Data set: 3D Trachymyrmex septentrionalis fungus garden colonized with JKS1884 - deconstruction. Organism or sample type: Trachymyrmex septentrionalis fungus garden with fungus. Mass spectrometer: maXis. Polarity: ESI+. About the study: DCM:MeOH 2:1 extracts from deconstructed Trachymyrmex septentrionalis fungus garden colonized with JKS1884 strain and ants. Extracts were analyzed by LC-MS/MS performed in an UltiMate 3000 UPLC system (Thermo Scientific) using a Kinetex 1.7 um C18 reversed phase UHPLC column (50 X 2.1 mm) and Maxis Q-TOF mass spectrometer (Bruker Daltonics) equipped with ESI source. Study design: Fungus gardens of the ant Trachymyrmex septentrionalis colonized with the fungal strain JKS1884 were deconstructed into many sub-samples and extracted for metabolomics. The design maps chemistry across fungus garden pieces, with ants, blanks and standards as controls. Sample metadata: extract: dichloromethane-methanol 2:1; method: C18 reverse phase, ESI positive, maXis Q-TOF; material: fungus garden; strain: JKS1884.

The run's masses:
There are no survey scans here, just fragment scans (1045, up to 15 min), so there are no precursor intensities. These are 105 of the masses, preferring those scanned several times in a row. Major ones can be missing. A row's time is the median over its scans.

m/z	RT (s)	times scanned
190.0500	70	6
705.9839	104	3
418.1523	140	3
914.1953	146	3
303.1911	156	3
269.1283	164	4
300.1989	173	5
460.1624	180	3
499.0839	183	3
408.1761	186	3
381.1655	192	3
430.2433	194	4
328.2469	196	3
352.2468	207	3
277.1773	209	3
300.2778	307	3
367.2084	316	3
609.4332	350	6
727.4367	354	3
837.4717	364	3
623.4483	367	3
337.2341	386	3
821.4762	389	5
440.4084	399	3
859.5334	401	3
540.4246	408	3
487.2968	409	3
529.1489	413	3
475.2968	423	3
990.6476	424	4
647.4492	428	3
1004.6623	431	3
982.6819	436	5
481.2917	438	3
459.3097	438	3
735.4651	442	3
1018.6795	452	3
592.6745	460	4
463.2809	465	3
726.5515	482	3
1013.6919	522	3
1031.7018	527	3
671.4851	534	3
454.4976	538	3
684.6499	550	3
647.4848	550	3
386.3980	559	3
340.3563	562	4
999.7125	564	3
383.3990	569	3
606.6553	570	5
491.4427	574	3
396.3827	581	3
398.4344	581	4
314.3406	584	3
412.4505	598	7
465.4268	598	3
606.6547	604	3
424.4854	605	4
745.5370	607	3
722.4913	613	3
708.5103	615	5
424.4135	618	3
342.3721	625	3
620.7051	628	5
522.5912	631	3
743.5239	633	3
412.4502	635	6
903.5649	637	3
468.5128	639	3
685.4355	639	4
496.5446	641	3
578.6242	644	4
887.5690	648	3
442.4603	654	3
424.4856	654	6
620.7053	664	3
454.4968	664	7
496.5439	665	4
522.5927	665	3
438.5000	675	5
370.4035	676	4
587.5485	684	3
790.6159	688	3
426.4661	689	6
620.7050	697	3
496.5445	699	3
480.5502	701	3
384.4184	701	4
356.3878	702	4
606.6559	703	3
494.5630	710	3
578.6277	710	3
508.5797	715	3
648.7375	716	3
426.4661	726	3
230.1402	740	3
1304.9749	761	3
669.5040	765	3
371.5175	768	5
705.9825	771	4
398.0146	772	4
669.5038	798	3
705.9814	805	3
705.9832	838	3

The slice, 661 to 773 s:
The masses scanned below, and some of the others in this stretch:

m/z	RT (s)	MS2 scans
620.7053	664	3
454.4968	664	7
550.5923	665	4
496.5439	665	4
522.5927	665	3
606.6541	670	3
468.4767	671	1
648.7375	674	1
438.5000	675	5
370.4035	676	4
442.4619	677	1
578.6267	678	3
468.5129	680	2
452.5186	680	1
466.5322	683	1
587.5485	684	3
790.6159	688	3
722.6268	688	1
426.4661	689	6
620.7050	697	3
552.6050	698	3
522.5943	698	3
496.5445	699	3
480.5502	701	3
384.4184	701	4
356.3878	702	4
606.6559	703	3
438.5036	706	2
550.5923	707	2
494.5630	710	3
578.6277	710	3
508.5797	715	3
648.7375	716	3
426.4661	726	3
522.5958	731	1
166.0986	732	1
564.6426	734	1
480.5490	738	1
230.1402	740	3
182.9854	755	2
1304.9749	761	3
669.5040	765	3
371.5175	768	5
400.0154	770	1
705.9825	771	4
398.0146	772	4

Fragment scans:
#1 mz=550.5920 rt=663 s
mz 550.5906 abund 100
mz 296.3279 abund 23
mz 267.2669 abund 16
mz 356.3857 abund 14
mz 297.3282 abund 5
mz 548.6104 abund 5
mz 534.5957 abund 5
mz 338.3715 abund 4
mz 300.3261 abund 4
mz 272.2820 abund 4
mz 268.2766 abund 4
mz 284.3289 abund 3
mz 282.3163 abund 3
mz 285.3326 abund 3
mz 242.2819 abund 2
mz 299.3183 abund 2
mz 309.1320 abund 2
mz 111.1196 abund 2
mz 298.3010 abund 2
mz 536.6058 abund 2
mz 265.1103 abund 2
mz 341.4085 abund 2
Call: Tentative composition C37H76NO+. A better scan would help confirm this.

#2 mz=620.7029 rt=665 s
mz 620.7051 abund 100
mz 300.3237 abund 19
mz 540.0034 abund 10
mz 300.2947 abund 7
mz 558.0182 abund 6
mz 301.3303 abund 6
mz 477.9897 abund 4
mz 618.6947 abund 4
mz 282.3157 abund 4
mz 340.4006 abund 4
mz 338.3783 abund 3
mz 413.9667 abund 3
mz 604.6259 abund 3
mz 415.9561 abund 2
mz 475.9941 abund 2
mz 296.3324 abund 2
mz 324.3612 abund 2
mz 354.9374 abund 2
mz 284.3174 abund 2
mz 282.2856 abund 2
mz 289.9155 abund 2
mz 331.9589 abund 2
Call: Reads as inorganic or metal-containing ion. A better scan would help confirm this. Estimated probability 0.72.

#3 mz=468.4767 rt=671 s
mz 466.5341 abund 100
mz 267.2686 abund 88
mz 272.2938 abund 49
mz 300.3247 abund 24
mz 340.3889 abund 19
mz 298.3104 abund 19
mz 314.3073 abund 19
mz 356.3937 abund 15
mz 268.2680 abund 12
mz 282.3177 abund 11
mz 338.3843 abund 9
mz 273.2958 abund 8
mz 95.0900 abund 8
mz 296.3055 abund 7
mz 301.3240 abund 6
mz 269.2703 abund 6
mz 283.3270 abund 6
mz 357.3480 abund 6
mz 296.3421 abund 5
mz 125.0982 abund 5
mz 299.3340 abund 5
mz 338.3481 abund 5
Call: Tentative composition C30H62NO2+.

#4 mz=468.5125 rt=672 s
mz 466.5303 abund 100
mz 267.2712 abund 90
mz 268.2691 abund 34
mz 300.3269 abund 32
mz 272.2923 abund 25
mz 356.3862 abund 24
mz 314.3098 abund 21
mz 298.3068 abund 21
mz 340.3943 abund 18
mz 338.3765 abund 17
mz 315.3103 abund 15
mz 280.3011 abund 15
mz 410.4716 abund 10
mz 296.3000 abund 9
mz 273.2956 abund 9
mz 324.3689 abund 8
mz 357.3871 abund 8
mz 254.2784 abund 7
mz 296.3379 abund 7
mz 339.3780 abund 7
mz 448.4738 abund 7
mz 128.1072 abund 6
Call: Tentative composition C31H66NO+. A better scan would help confirm this. Some main peaks are unassigned, so the spectrum may be mixed.

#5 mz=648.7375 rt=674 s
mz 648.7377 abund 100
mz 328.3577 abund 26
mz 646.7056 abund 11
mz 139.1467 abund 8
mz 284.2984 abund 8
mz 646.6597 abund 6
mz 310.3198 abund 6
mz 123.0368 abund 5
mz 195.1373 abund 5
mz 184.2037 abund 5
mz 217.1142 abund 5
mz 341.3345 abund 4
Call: Tentative composition C45H94N+. A better scan would help confirm this.

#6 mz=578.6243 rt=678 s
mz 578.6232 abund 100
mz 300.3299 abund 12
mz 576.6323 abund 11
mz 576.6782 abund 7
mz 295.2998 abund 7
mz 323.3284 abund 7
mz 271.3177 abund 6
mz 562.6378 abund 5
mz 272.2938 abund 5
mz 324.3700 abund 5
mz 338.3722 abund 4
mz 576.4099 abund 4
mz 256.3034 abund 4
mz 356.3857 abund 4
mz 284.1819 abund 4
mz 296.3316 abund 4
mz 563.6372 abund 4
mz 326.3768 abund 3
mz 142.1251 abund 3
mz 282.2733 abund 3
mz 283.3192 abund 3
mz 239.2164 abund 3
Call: Tentative composition C39H80NO+. A better scan would help confirm this.

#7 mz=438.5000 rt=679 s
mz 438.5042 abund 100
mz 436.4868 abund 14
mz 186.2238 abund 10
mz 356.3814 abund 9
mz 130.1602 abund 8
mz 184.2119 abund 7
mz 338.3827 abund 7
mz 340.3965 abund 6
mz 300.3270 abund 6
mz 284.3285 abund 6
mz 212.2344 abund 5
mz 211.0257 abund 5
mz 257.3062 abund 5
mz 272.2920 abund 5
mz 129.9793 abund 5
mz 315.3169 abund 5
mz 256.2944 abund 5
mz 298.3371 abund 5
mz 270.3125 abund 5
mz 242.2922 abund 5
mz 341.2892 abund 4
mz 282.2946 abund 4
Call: Tentative composition C30H64N+. A better scan would help confirm this.

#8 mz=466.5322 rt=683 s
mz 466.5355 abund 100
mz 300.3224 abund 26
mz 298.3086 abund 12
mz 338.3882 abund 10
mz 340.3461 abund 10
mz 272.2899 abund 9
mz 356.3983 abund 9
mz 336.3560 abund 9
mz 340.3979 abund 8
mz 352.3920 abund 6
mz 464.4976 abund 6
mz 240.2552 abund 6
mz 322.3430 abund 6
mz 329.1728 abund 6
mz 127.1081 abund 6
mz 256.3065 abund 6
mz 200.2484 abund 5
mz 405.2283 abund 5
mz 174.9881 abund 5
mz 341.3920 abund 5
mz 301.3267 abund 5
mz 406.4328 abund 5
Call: Tentative composition C32H68N+. A better scan would help confirm this.

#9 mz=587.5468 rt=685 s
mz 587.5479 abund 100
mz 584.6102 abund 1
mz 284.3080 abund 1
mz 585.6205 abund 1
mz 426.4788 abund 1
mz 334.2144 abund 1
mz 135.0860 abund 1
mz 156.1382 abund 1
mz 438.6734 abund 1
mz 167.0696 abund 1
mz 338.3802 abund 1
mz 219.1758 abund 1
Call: The ion is C36H72N2NaO2+. Another ion of the same compound would help confirm this.

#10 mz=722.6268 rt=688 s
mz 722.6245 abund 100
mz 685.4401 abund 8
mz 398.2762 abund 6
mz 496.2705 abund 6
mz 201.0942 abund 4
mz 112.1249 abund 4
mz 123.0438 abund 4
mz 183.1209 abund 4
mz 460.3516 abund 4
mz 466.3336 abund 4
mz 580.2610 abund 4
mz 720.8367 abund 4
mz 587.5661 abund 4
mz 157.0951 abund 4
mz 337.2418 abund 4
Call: The ion is C42H85NNaO6+. Another ion of the same compound would help confirm this.

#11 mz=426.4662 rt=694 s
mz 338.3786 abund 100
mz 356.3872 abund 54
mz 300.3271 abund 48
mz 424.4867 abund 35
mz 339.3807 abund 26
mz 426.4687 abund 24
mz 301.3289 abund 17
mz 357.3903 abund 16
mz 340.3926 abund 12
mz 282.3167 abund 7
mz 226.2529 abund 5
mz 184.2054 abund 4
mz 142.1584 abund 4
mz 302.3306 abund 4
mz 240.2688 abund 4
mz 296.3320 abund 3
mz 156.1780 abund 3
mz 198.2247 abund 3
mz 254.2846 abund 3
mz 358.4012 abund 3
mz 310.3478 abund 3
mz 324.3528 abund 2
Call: Tentative composition C28H60NO+. A better scan would help confirm this. Estimated probability 0.81.
Assigned peaks:
  m/z 426.4687 C28H60NO+ (precursor)
  m/z 340.3926 C23H50N+
  m/z 338.3786 C23H48N+
  m/z 300.3271 C19H42NO+
  m/z 282.3167 C19H40N+
  m/z 226.2529 C15H32N+

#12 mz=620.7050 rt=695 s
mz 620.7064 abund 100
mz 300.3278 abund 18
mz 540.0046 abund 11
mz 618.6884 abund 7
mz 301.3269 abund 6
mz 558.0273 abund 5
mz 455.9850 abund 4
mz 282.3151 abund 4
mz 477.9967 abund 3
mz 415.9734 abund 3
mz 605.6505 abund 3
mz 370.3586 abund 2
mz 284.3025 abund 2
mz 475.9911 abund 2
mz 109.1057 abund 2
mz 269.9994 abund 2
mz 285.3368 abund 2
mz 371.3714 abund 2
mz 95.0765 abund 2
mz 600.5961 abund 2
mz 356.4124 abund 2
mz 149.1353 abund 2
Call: Reads as inorganic or metal-containing ion. A better scan would help confirm this. Estimated probability 0.72.

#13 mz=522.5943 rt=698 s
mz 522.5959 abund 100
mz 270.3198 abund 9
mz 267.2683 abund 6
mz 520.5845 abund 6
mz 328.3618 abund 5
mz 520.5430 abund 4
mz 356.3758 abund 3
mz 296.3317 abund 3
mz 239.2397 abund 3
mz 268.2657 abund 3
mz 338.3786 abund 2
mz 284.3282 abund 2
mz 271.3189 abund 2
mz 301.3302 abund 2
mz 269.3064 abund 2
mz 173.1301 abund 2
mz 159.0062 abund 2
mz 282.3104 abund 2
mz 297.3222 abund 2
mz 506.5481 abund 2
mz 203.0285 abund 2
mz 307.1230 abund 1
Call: Tentative composition C36H76N+. A better scan would help confirm this.

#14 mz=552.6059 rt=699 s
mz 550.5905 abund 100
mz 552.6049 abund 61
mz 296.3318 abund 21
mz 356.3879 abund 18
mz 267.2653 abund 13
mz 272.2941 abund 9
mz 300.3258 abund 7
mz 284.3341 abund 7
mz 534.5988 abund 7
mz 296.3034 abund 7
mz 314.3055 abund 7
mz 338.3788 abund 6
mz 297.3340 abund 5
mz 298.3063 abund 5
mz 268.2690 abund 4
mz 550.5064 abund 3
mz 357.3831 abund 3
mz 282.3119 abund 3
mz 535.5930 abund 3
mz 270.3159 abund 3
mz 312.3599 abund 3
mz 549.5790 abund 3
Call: Formula candidates: C37H78NO+ 0.85. The first would be C37H77NO as [M+H]+. If C37H78NO+: fragments: 534.5988 C37H76N+, 356.3879 C23H50NO+, 338.3788 C23H48N+, 300.3258 C19H42NO+, 296.3318 C20H42N+, 272.2941 C17H38NO+.

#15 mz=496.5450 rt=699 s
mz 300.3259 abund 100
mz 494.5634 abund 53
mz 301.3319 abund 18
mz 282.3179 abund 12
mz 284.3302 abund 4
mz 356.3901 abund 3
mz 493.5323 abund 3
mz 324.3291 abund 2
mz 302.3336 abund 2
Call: The ion is C33H70NO+. A better scan would help confirm this. Estimated probability 0.93.
Assigned peaks:
  m/z 300.3259 C19H42NO+

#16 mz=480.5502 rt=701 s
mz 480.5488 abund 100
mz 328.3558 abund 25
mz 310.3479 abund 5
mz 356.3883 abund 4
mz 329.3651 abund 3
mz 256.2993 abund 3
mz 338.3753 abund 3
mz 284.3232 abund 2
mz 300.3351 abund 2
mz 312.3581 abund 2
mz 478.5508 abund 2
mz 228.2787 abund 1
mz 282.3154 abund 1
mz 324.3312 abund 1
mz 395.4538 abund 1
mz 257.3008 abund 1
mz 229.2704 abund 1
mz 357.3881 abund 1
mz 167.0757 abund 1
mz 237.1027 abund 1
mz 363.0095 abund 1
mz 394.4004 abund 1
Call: Tentative composition C33H70N+. A better scan would help confirm this.

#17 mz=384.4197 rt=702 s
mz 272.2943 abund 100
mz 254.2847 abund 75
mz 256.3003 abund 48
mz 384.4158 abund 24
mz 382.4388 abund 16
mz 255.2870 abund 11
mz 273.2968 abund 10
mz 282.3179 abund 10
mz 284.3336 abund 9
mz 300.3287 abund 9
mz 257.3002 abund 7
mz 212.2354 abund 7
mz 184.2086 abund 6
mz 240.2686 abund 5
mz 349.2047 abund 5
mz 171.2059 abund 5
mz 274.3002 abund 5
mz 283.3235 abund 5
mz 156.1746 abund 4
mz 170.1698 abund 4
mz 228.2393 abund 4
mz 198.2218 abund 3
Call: Tentative composition C25H54NO+. Estimated probability 0.57.
Assigned peaks:
  m/z 272.2943 C17H38NO+
  m/z 256.3003 C17H38N+
  m/z 254.2847 C17H36N+
  m/z 240.2686 C16H34N+

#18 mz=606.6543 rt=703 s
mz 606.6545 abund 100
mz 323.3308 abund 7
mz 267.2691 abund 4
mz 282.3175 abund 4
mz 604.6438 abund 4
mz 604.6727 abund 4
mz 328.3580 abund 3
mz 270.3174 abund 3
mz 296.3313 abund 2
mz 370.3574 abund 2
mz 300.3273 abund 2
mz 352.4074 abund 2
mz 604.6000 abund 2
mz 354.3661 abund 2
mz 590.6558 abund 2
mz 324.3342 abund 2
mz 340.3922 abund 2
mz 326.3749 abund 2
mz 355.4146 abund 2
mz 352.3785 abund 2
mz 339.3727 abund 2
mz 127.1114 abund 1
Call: Formula candidates: C41H84NO+ 0.40.

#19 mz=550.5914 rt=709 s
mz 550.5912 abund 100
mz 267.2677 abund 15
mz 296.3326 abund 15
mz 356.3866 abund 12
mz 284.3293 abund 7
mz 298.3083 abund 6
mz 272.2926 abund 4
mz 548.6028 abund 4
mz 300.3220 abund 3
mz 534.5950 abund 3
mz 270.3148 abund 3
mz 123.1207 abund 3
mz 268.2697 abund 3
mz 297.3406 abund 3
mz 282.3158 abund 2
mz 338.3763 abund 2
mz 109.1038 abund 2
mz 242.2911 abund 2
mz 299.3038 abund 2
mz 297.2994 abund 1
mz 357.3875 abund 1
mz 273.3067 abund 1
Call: Tentative composition C37H76NO+. A better scan would help confirm this.

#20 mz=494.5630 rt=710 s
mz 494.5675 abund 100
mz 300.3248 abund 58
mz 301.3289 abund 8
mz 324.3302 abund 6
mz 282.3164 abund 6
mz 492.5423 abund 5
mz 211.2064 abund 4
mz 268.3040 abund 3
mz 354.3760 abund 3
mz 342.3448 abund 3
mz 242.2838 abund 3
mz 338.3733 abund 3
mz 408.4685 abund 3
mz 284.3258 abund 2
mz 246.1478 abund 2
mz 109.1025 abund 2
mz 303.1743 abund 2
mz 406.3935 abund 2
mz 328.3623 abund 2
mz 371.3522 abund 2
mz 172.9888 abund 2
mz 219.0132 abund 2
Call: Tentative composition C34H72N+. A better scan would help confirm this.

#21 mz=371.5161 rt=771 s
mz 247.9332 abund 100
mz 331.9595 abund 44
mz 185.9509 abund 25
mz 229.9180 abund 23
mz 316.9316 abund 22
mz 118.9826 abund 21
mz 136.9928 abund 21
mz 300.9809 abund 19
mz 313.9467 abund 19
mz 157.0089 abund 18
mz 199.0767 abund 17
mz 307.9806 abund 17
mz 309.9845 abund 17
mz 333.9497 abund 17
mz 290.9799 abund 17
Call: Reads as inorganic or metal-containing ion. Estimated probability 0.65.

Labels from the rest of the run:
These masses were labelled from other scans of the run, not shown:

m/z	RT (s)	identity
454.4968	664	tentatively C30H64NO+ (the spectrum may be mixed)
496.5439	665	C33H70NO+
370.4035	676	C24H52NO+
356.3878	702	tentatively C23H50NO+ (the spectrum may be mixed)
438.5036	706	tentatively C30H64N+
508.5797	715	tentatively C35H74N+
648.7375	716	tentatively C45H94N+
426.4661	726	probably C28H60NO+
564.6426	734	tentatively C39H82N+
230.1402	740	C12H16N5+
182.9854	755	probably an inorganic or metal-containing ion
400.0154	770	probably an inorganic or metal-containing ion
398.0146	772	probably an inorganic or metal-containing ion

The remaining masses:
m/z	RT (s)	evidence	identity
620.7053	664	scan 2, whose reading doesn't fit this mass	unknown
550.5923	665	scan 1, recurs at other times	tentatively C37H76NO+ (perhaps background, or a peak's tail)
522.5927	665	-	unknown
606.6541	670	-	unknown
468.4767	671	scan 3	tentatively C30H62NO2+
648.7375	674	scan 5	tentatively C45H94N+
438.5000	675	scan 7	tentatively C30H64N+
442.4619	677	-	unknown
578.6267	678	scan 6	tentatively C39H80NO+
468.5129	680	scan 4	tentatively C31H66NO+ (the spectrum may be mixed)
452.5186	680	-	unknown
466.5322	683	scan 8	tentatively C32H68N+
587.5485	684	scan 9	probably C36H72N2NaO2+
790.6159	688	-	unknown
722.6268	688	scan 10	probably C42H85NNaO6+
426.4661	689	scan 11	tentatively C28H60NO+
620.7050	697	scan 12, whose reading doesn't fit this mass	unknown
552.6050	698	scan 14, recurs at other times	unknown (perhaps background, or a peak's tail)
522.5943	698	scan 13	tentatively C36H76N+
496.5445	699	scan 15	probably C33H70NO+
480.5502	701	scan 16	tentatively C33H70N+
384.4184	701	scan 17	tentatively C25H54NO+
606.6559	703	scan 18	unknown
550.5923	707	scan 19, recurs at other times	tentatively C37H76NO+ (perhaps background, or a peak's tail)
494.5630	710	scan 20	tentatively C34H72N+
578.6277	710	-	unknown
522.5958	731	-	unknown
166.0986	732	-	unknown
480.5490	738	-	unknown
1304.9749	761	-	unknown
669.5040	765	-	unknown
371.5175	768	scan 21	probably an inorganic or metal-containing ion
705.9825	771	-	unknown